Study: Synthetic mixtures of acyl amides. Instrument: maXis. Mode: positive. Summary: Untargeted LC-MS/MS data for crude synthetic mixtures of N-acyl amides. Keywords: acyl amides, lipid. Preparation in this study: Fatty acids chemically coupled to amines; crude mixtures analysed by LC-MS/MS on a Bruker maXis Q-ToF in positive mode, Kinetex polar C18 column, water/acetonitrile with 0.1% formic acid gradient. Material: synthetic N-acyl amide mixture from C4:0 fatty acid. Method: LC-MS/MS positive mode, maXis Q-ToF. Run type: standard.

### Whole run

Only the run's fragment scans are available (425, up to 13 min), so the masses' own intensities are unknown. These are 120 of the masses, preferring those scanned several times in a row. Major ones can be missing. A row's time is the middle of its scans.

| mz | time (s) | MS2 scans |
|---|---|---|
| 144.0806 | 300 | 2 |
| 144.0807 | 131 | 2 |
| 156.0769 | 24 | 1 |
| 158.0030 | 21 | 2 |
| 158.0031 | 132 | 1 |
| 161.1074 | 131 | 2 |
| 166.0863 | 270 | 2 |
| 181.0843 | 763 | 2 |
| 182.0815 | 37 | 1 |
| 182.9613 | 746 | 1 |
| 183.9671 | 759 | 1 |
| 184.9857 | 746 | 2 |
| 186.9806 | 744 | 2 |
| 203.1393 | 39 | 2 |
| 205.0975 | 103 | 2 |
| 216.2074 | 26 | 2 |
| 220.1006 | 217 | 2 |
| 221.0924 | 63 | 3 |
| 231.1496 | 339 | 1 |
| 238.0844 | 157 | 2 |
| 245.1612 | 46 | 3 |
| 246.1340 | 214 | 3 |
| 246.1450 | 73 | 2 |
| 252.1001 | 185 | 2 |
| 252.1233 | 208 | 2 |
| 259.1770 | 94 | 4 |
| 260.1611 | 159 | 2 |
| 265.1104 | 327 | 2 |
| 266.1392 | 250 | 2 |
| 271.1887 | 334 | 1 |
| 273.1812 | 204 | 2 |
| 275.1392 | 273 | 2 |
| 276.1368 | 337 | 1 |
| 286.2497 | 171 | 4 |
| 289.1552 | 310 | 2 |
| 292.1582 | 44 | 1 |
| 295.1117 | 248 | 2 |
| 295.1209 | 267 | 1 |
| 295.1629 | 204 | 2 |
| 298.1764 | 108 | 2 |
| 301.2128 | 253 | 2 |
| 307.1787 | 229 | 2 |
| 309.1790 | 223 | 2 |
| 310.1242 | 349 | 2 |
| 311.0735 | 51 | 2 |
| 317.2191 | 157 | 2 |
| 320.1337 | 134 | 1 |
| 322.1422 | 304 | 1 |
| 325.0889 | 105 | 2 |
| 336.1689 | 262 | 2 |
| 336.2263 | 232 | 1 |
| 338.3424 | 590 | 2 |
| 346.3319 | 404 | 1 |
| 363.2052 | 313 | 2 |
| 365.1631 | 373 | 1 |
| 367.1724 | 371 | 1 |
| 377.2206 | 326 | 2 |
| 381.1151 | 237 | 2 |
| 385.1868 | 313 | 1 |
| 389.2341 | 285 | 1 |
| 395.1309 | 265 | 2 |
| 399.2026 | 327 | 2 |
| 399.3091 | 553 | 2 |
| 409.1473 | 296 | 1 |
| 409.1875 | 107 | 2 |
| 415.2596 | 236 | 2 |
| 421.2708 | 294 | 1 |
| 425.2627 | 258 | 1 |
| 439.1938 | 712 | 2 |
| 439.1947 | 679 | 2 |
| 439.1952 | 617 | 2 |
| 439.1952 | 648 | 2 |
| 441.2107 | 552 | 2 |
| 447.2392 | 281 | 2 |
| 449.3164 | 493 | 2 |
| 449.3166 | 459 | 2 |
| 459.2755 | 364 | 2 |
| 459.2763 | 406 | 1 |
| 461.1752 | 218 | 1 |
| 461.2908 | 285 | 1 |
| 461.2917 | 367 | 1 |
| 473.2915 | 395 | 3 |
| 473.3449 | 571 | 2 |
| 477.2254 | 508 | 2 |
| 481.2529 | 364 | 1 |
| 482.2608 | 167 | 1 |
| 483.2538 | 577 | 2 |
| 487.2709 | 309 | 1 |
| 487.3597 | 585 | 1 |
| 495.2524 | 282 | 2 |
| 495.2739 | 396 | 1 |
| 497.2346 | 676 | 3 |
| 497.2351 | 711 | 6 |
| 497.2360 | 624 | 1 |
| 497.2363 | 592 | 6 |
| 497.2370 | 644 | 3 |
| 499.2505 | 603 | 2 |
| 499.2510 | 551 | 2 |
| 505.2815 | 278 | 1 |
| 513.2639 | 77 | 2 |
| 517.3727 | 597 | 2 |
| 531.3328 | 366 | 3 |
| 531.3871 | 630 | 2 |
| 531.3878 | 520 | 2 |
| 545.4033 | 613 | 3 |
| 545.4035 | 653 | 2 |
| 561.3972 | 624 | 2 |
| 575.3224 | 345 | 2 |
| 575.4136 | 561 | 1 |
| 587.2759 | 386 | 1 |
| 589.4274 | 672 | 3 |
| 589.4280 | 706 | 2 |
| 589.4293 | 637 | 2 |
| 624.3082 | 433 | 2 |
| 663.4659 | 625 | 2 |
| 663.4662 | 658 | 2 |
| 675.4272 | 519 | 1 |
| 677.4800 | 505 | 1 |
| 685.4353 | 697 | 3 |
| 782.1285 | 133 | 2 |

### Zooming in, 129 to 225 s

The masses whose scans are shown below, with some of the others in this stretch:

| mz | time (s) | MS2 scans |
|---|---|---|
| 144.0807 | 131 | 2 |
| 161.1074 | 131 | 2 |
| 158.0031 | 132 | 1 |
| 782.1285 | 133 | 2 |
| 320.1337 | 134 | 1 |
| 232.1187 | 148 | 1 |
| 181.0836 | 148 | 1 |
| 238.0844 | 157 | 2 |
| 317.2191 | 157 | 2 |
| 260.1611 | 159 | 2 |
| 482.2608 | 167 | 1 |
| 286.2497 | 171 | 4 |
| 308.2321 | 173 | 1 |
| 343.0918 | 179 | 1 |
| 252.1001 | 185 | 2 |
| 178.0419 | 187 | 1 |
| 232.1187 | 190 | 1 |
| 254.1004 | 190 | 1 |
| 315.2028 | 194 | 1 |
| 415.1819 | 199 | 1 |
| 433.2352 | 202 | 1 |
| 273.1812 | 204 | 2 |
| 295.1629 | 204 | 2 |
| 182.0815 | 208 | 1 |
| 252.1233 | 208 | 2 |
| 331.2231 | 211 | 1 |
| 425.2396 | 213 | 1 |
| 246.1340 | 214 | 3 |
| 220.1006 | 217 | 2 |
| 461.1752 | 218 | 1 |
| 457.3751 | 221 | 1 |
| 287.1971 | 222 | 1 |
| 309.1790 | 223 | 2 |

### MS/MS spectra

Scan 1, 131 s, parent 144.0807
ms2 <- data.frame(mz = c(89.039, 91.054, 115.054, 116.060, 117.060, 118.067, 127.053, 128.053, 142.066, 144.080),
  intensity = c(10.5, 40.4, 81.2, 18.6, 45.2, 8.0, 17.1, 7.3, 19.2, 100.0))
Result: The ion is C10H10N+.
Fragment ions:
  m/z 144.080 C10H10N+ precursor
  m/z 127.053 C10H7+
  m/z 115.054 C9H7+
  m/z 91.054 C7H7+
  m/z 89.039 C7H5+

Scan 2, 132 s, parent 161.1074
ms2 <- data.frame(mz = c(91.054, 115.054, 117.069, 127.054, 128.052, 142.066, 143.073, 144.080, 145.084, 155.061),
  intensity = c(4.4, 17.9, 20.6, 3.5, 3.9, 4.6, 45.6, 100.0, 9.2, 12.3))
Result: Likely Tryptamine, NCCc1c[nH]c2ccccc12 (C10H12N2, [M+H]+). Likely class: Indoles and derivatives.
Ranked candidates for C10H12N2 [M+H]+:
  Tryptamine, NCCc1c[nH]c2ccccc12, p=83%
  something else, p=17%
Fragment ions:
  m/z 144.080 C10H10N+
  m/z 143.073 C10H9N+•
  m/z 117.069 C9H9+
  m/z 115.054 C9H7+
  m/z 91.054 C7H7+

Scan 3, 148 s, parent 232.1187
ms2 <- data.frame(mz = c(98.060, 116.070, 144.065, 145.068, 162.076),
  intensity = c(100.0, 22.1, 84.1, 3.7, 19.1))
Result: Tentatively aminoadipic-acid-C4:0, CCCC(=O)NC(CCCC(=O)O)C(=O)O (C10H17NO5, [M+H]+).
Ranked candidates for C10H17NO5 [M+H]+:
  aminoadipic-acid-C4:0, CCCC(=O)NC(CCCC(=O)O)C(=O)O, p=63%
  something else, p=37%
Fragment ions:
  m/z 162.076 C6H12NO4+
  m/z 144.065 C6H10NO3+
  m/z 116.070 C5H10NO2+
  m/z 98.060 C5H8NO+

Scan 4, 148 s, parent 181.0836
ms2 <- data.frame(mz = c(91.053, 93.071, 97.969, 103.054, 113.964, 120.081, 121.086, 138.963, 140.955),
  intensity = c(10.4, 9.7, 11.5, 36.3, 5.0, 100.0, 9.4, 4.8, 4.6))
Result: Unknown.

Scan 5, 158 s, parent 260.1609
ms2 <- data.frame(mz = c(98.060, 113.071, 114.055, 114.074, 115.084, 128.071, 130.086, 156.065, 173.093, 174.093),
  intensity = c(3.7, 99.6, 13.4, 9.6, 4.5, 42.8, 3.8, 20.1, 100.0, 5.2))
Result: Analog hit: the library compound | CCCC(=O)NC(CCCNC(N)=O)C(=O)O | [M+H]+ | delta +14.0157 | +CH2. So [M+H]+ of C11H21N3O4. Likely change: one more CH2 (methylated form or homolog).
Fragment ions:
  m/z 173.093 C7H13N2O3+
  m/z 156.065 C7H10NO3+
  m/z 130.086 C6H12NO2+
  m/z 128.071 C6H10NO2+
  m/z 114.055 C5H8NO2+
  m/z 113.071 C5H9N2O+

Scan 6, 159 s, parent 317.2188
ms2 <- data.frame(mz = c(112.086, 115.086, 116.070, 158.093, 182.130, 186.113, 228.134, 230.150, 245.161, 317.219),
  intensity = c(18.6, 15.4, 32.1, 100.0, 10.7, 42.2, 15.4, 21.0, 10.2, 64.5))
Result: Tentative composition C14H29N4O4+. Likely class: Carboxylic acids and derivatives.
Fragment ions:
  m/z 317.219 C14H29N4O4+ precursor
  m/z 245.161 C10H21N4O3+
  m/z 230.150 C10H20N3O3+
  m/z 228.134 C10H18N3O3+
  m/z 186.113 C9H16NO3+
  m/z 158.093 C6H12N3O2+
  m/z 115.086 C5H11N2O+
  m/z 112.086 C5H10N3+

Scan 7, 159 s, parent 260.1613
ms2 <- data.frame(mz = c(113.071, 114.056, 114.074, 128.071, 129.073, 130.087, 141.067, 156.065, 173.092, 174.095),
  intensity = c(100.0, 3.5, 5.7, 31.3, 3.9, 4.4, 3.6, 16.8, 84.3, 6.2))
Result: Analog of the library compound (CCCC(=O)NC(CCCNC(N)=O)C(=O)O); mass difference +14.0157, +CH2. Formula C11H21N3O4, [M+H]+. Most simply one more CH2 (methylated form or homolog), position undetermined.
Fragment ions:
  m/z 173.092 C7H13N2O3+
  m/z 156.065 C7H10NO3+
  m/z 130.087 C6H12NO2+
  m/z 128.071 C6H10NO2+
  m/z 114.056 C5H8NO2+
  m/z 113.071 C5H9N2O+

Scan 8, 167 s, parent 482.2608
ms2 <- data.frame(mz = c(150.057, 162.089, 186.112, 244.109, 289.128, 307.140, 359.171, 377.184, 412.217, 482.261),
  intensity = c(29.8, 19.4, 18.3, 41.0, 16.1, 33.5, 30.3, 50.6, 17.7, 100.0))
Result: No confident match or formula.

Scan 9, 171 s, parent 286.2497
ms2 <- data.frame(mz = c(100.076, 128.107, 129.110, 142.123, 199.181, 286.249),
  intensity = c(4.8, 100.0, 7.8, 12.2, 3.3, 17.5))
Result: Likely formula C15H31N3O2 ([M+H]+, ion C15H32N3O2+).
Ranked candidates for C15H31N3O2 [M+H]+:
  CCCC(=O)NCCCCNCCCNC(=O)CCC (in silico), p=9%
  CC(C)C(=O)NCCCCNCCCNC(=O)C(C)C (in silico), p=6%
  something else, p=85%
Fragment ions:
  m/z 286.249 C15H32N3O2+ precursor
  m/z 142.123 C8H16NO+
  m/z 128.107 C7H14NO+
  m/z 100.076 C5H10NO+

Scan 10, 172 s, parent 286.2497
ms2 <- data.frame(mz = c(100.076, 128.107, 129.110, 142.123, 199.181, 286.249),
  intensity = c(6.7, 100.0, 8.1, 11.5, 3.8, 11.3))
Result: Likely formula C15H31N3O2 ([M+H]+, ion C15H32N3O2+).
Ranked candidates for C15H31N3O2 [M+H]+:
  CCCC(=O)NCCCCNCCCNC(=O)CCC (in silico), p=9%
  CC(C)C(=O)NCCCCNCCCNC(=O)C(C)C (in silico), p=6%
  something else, p=85%
Fragment ions:
  m/z 286.249 C15H32N3O2+ precursor
  m/z 142.123 C8H16NO+
  m/z 128.107 C7H14NO+
  m/z 100.076 C5H10NO+

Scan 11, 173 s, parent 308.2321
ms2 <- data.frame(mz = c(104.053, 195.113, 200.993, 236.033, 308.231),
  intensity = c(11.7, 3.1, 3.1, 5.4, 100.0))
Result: Appears at about the same time as scan 9, and together they fit one molecule, C15H31N3O2, as [M+H]+ there and [M+Na]+ here. That would make the ion C15H31N3NaO2+.

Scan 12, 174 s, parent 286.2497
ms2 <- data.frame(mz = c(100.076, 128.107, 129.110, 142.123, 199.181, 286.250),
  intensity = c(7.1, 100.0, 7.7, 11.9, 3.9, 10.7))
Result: Likely formula C15H31N3O2 ([M+H]+, ion C15H32N3O2+).
Ranked candidates for C15H31N3O2 [M+H]+:
  CCCC(=O)NCCCCNCCCNC(=O)CCC (in silico), p=9%
  CC(C)C(=O)NCCCCNCCCNC(=O)C(C)C (in silico), p=6%
  something else, p=85%
Fragment ions:
  m/z 286.250 C15H32N3O2+ precursor
  m/z 142.123 C8H16NO+
  m/z 128.107 C7H14NO+
  m/z 100.076 C5H10NO+

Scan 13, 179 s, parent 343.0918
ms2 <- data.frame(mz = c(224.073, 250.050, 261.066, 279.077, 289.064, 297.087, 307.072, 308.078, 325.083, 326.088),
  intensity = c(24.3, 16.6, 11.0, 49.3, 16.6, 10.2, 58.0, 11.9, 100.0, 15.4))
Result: Likely formula C17H14N2O6 ([M+H]+, ion C17H15N2O6+).
Fragment ions:
  m/z 325.083 C17H13N2O5+
  m/z 307.072 C17H11N2O4+
  m/z 297.087 C16H13N2O4+
  m/z 279.077 C16H11N2O3+
  m/z 261.066 C16H9N2O2+
  m/z 250.050 C15H8NO3+

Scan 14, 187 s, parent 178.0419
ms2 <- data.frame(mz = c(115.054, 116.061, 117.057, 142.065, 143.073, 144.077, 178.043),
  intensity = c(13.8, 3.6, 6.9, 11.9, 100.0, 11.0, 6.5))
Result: Likely formula C10H8ClN ([M+H]+, ion C10H9ClN+).
Fragment ions:
  m/z 178.043 C10H9ClN+ precursor
  m/z 143.073 C10H9N+•
  m/z 142.065 C10H8N+
  m/z 115.054 C9H7+

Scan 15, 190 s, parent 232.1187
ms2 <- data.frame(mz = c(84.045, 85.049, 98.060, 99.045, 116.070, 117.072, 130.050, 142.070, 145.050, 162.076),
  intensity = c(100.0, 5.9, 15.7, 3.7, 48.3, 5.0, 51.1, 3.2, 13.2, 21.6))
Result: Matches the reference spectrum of aminoadipic-acid-C4:0. Formula C10H17NO5, ion [M+H]+, structure O=C(CCC)NC(CCCC(=O)O)C(=O)O.
Fragment ions:
  m/z 162.076 C6H12NO4+ (piece *NC(CCCC(=O)O)C(=O)O)
  m/z 145.050 C6H9O4+ (piece *C(CCCC(=O)O)C(=O)O)
  m/z 130.050 C5H8NO3+
  m/z 116.070 C5H10NO2+
  m/z 99.045 C5H7O2+
  m/z 98.060 C5H8NO+
  m/z 84.045 C4H6NO+

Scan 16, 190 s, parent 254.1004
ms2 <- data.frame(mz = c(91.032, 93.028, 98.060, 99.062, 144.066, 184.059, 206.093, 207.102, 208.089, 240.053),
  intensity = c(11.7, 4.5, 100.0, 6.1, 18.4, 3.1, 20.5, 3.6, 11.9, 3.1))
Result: Comes out with scan 15, and the two masses fit one molecule, C10H17NO5, as [M+H]+ there and [M+Na]+ here. Tentatively aminoadipic-acid-C4:0, CCCC(=O)NC(CCCC(=O)O)C(=O)O (C10H17NO5, [M+Na]+).
Ranked candidates for C10H17NO5 [M+Na]+:
  aminoadipic-acid-C4:0, CCCC(=O)NC(CCCC(=O)O)C(=O)O, p=66%
  something else, p=34%
Fragment ions:
  m/z 144.066 C6H10NO3+
  m/z 98.060 C5H8NO+

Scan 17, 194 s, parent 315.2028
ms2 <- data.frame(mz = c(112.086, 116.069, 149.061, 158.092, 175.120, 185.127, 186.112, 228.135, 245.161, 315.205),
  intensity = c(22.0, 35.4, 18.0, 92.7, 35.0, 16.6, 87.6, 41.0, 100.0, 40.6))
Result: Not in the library, but it fragments like C4:0 N-Acyl Arginine (CCCC(=O)NC(CCCN=C(N)N)C(=O)O) offset by +70.0419 = +C4H6O. Likely C14H26N4O4, observed as [M+H]+. The link is tentative.
Fragment ions:
  m/z 315.205 C14H27N4O4+ precursor
  m/z 245.161 C10H21N4O3+
  m/z 228.135 C10H18N3O3+
  m/z 186.112 C9H16NO3+
  m/z 185.127 C9H17N2O2+
  m/z 175.120 C6H15N4O2+
  m/z 158.092 C6H12N3O2+
  m/z 112.086 C5H10N3+

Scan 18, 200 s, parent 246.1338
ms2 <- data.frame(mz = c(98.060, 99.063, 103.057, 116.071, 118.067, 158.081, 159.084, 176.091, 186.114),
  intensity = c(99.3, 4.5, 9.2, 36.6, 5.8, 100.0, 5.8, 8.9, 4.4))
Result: Likely formula C11H19NO5 ([M+H]+, ion C11H20NO5+). Likely class: Carboxylic acids and derivatives.
Fragment ions:
  m/z 176.091 C7H14NO4+
  m/z 158.081 C7H12NO3+
  m/z 116.071 C5H10NO2+
  m/z 98.060 C5H8NO+

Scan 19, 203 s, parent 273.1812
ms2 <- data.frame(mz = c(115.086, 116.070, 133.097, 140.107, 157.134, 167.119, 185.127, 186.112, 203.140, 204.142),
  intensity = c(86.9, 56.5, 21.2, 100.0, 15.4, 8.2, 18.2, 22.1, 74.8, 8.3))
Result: Likely formula C13H24N2O4 ([M+H]+, ion C13H25N2O4+). Likely class: Carboxylic acids and derivatives.
Ranked candidates for C13H24N2O4 [M+H]+:
  2,5-bis(butanoylamino)pentanoic acid, CCCC(=O)NCCCC(NC(=O)CCC)C(=O)O, p=31%
  something else, p=69%
Fragment ions:
  m/z 203.140 C9H19N2O3+
  m/z 186.112 C9H16NO3+
  m/z 167.119 C9H15N2O+
  m/z 157.134 C8H17N2O+
  m/z 140.107 C8H14NO+
  m/z 133.097 C5H13N2O2+
  m/z 116.070 C5H10NO2+
  m/z 115.086 C5H11N2O+

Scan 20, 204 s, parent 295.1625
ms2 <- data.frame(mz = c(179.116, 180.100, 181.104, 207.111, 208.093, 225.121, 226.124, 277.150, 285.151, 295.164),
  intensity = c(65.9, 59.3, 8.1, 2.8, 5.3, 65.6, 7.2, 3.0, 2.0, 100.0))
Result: Elutes with scan 19, and together they fit one molecule, C13H24N2O4, as [M+H]+ there and [M+Na]+ here. So this ion is probably C13H24N2NaO4+.
Fragment ions:
  m/z 295.164 C13H24N2NaO4+ precursor
  m/z 225.121 C9H18N2NaO3+
  m/z 207.111 C9H16N2NaO2+
  m/z 180.100 C8H15NNaO2+
  m/z 179.116 C8H16N2NaO+

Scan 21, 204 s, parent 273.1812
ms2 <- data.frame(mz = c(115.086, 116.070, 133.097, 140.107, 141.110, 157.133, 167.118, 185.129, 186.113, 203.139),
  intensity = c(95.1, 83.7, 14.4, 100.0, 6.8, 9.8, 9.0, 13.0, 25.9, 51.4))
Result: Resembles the [M+H]+ spectrum of Ornithine-C4:0 (CCCC(=O)NC(CCCN)C(=O)O, m/z 203.1390); the precursor differs by +C4H6O. Ion C13H25N2O4+, neutral C13H24N2O4. The formula is firmer than the structure.
Fragment ions:
  m/z 203.139 C9H19N2O3+
  m/z 186.113 C9H16NO3+
  m/z 185.129 C9H17N2O2+
  m/z 167.118 C9H15N2O+
  m/z 140.107 C8H14NO+
  m/z 133.097 C5H13N2O2+
  m/z 116.070 C5H10NO2+
  m/z 115.086 C5H11N2O+

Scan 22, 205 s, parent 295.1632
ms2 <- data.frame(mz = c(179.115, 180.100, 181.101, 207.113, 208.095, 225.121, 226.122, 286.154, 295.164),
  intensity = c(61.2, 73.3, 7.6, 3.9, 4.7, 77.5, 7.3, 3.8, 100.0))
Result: Elutes with scan 19, and together they fit one molecule, C13H24N2O4, as [M+H]+ there and [M+Na]+ here. That would make the ion C13H24N2NaO4+.
Fragment ions:
  m/z 295.164 C13H24N2NaO4+ precursor
  m/z 225.121 C9H18N2NaO3+
  m/z 208.095 C9H15NNaO3+
  m/z 207.113 C11H15N2O2+
  m/z 180.100 C8H15NNaO2+
  m/z 179.115 C8H16N2NaO+

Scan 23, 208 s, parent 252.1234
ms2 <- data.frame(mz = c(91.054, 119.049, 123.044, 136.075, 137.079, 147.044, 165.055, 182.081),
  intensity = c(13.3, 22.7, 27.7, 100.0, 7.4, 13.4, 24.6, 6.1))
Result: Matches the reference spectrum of Tyr-C4:0. Formula C13H17NO4, ion [M+H]+, structure CCCC(=O)NC(Cc1ccc(O)cc1)C(=O)O. Stereochemistry is not determined.
Fragment ions:
  m/z 182.081 C9H12NO3+ (piece *NC(Cc1ccc(O)cc1)C(=O)O)
  m/z 165.055 C9H9O3+ (piece *C(Cc1ccc(O)cc1)C(=O)O)
  m/z 147.044 C9H7O2+
  m/z 136.075 C8H10NO+ tyrosine immonium
  m/z 123.044 C7H7O2+
  m/z 119.049 C8H7O+
  m/z 91.054 C7H7+ benzyl/tropylium

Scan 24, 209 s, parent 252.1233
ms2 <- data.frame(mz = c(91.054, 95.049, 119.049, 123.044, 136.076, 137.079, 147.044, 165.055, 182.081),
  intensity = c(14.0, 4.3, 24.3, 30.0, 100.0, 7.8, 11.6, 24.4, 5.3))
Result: [M+H]+, C13H17NO4, N(C(=O)CCC)C(Cc1ccc(O)cc1)C(=O)O, Tyr-C4:0 [level 2].
Fragment ions:
  m/z 182.081 C9H12NO3+ (piece *NC(Cc1ccc(O)cc1)C(=O)O)
  m/z 165.055 C9H9O3+ (piece *C(Cc1ccc(O)cc1)C(=O)O)
  m/z 147.044 C9H7O2+
  m/z 136.076 C8H10NO+ tyrosine immonium
  m/z 123.044 C7H7O2+
  m/z 119.049 C8H7O+
  m/z 95.049 C6H7O+ (piece *c1ccc(O)cc1)
  m/z 91.054 C7H7+ benzyl/tropylium

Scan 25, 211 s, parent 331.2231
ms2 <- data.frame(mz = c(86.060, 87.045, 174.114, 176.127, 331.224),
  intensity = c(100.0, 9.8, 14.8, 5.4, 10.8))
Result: Likely formula C16H30N2O5 ([M+H]+, ion C16H31N2O5+).
Fragment ions:
  m/z 331.224 C16H31N2O5+ precursor
  m/z 86.060 C4H8NO+

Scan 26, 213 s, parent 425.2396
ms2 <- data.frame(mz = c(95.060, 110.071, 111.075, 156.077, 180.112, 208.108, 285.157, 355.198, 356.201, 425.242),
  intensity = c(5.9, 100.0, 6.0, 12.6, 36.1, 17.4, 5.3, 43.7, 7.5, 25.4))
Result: Tentative composition C20H33N4O6+.
Fragment ions:
  m/z 425.242 C20H33N4O6+ precursor
  m/z 355.198 C16H27N4O5+
  m/z 208.108 C10H14N3O2+
  m/z 156.077 C6H10N3O2+
  m/z 110.071 C5H8N3+
  m/z 95.060 C5H7N2+

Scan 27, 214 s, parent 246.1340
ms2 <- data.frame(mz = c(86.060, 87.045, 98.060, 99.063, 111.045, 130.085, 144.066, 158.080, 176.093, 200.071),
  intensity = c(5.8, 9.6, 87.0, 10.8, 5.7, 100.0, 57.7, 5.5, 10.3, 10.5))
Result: Likely formula C11H19NO5 ([M+H]+, ion C11H20NO5+). Likely class: Carboxylic acids and derivatives. This scan alone may not settle the call.
Fragment ions:
  m/z 158.080 C7H12NO3+
  m/z 144.066 C6H10NO3+
  m/z 130.085 C6H12NO2+
  m/z 98.060 C5H8NO+
  m/z 86.060 C4H8NO+

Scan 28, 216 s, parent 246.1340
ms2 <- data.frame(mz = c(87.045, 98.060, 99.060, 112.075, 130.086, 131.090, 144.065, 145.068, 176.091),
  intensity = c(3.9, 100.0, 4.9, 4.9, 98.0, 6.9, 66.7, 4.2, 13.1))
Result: Likely formula C11H19NO5 ([M+H]+, ion C11H20NO5+). Likely class: Carboxylic acids and derivatives.
Fragment ions:
  m/z 176.091 C7H14NO4+
  m/z 144.065 C6H10NO3+
  m/z 130.086 C6H12NO2+
  m/z 112.075 C6H10NO+
  m/z 98.060 C5H8NO+

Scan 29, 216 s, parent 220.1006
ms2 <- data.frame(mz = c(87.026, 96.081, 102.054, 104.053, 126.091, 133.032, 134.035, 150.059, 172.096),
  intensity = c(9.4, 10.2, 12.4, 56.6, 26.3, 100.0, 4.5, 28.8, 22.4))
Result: Neutral formula C9H17NO3S ([M+H]+); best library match Met-C4:0, SMILES CCCC(=O)NC(CCSC)C(=O)O.
Fragment ions:
  m/z 172.096 C8H14NO3+
  m/z 150.059 C5H12NO2S+ (piece *NC(CCSC)C(=O)O)
  m/z 133.032 C5H9O2S+ (piece *C(CCSC)C(=O)O)
  m/z 126.091 C7H12NO+
  m/z 104.053 C4H10NS+
  m/z 102.054 C4H8NO2+
  m/z 96.081 C6H10N+
  m/z 87.026 C4H7S+

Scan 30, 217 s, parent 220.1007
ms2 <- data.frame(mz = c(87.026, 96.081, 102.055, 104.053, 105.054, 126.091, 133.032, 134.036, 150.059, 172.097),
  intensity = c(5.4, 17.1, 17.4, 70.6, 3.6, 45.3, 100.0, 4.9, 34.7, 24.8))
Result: Putatively Met-C4:0 (C9H17NO3S, [M+H]+): CCCC(=O)NC(CCSC)C(=O)O.
Fragment ions:
  m/z 172.097 C8H14NO3+
  m/z 150.059 C5H12NO2S+ (piece *NC(CCSC)C(=O)O)
  m/z 133.032 C5H9O2S+ (piece *C(CCSC)C(=O)O)
  m/z 126.091 C7H12NO+
  m/z 104.053 C4H10NS+
  m/z 102.055 C4H8NO2+
  m/z 96.081 C6H10N+
  m/z 87.026 C4H7S+

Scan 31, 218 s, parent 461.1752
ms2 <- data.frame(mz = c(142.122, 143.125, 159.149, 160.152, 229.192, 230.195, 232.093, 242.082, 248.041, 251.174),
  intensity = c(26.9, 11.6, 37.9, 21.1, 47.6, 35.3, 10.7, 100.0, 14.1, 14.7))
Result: Comes out with scan 29, and the two masses fit one molecule, C9H17NO3S, as [M+H]+ there and [2M+Na]+ here. Tentatively Met-C4:0, CCCC(=O)NC(CCSC)C(=O)O (C9H17NO3S, [2M+Na]+). Likely class: Carboxylic acids and derivatives. Another ion of the same compound would help confirm this.
Fragment ions:
  m/z 248.041 C9H14NO3S2+
  m/z 159.149 C8H19N2O+
  m/z 142.122 C8H16NO+

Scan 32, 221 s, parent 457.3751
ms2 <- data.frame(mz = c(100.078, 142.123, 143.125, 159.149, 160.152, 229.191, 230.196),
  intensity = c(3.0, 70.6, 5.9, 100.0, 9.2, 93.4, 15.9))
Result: The ion is C24H49N4O4+.
Fragment ions:
  m/z 229.191 C12H25N2O2+
  m/z 159.149 C8H19N2O+
  m/z 142.123 C8H16NO+

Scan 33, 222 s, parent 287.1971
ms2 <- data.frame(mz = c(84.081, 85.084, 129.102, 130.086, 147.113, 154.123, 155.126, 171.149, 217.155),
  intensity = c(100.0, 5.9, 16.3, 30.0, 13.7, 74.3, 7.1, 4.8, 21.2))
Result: Likely formula C14H26N2O4 ([M+H]+, ion C14H27N2O4+).
Fragment ions:
  m/z 217.155 C10H21N2O3+
  m/z 171.149 C9H19N2O+
  m/z 154.123 C9H16NO+
  m/z 147.113 C6H15N2O2+
  m/z 130.086 C6H12NO2+
  m/z 129.102 C6H13N2O+
  m/z 84.081 C5H10N+

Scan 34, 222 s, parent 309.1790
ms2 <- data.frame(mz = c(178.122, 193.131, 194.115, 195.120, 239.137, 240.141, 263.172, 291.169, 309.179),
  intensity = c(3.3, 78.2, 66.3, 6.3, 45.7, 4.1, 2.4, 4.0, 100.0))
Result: Elutes with scan 33, and the two masses fit one molecule, C14H26N2O4, as [M+H]+ there and [M+Na]+ here. That would make the ion C14H26N2NaO4+.
Fragment ions:
  m/z 309.179 C14H26N2NaO4+ precursor
  m/z 291.169 C14H24N2NaO3+
  m/z 239.137 C10H20N2NaO3+
  m/z 194.115 C9H17NNaO2+
  m/z 193.131 C9H18N2NaO+
  m/z 178.122 C11H16NO+

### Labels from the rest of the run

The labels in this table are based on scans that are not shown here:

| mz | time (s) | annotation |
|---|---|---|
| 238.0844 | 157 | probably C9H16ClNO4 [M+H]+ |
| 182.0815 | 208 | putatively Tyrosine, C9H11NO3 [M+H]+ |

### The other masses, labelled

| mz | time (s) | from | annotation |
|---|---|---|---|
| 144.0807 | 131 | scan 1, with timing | probably [M+H-NH3]+ of the molecule that gives 161.1074 (likely Tryptamine) |
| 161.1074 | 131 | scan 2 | likely Tryptamine, C10H12N2 [M+H]+ |
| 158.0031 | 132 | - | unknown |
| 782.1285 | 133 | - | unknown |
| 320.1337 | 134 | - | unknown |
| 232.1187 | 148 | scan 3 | tentatively aminoadipic-acid-C4:0, C10H17NO5 [M+H]+ |
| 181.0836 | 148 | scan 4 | unknown |
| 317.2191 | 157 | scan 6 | tentatively C14H29N4O4+ |
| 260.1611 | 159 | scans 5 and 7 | probably C11H21N3O4 [M+H]+ |
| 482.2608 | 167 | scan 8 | unknown |
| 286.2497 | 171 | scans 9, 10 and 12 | probably C15H31N3O2 [M+H]+ |
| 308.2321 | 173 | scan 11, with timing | probably [M+Na]+ of the molecule that gives 286.2497 (C15H31N3O2) |
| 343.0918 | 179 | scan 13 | probably C17H14N2O6 [M+H]+ |
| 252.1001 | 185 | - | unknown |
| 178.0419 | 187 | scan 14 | probably C10H8ClN [M+H]+ |
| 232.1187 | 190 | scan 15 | putatively aminoadipic-acid-C4:0, C10H17NO5 [M+H]+ |
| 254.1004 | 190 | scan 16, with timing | probably [M+Na]+ of the molecule that gives 232.1187 (putatively aminoadipic-acid-C4:0) |
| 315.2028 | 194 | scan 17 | probably C14H26N4O4 [M+H]+ |
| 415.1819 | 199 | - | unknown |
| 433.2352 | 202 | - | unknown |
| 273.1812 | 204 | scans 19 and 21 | probably C13H24N2O4 [M+H]+ |
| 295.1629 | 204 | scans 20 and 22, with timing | probably [M+Na]+ of the molecule that gives 273.1812 (C13H24N2O4) |
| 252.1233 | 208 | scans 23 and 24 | putatively Tyr-C4:0, C13H17NO4 [M+H]+ |
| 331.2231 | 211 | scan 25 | probably C16H30N2O5 [M+H]+ |
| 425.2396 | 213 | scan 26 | tentatively C20H33N4O6+ |
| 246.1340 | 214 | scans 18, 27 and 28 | probably C11H19NO5 [M+H]+ |
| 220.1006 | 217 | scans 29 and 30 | putatively Met-C4:0, C9H17NO3S [M+H]+ |
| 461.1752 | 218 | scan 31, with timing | probably [2M+Na]+ of the molecule that gives 220.1006 (putatively Met-C4:0) |
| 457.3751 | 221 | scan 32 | C24H49N4O4+ |
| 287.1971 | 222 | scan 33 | probably C14H26N2O4 [M+H]+ |
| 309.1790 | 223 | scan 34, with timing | probably [M+Na]+ of the molecule that gives 287.1971 (C14H26N2O4) |

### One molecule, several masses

- At 131 s, 2 masses probably come from one molecule, likely Tryptamine (C10H12N2): 161.1074 [M+H]+ and 144.0807 [M+H-NH3]+.
- At 171 s, 2 masses probably come from one molecule, C15H31N3O2: 286.2497 [M+H]+ and 308.2321 [M+Na]+.
- At 190 s, 2 masses probably come from one molecule, putatively aminoadipic-acid-C4:0 (C10H17NO5): 232.1187 [M+H]+ and 254.1004 [M+Na]+.
- At 204 s, 2 masses probably come from one molecule, C13H24N2O4: 273.1812 [M+H]+ and 295.1629 [M+Na]+.
- At 217 s, 2 masses probably come from one molecule, putatively Met-C4:0 (C9H17NO3S): 220.1006 [M+H]+ and 461.1752 [2M+Na]+.
- At 222 s, 2 masses probably come from one molecule, C14H26N2O4: 287.1971 [M+H]+ and 309.1790 [M+Na]+.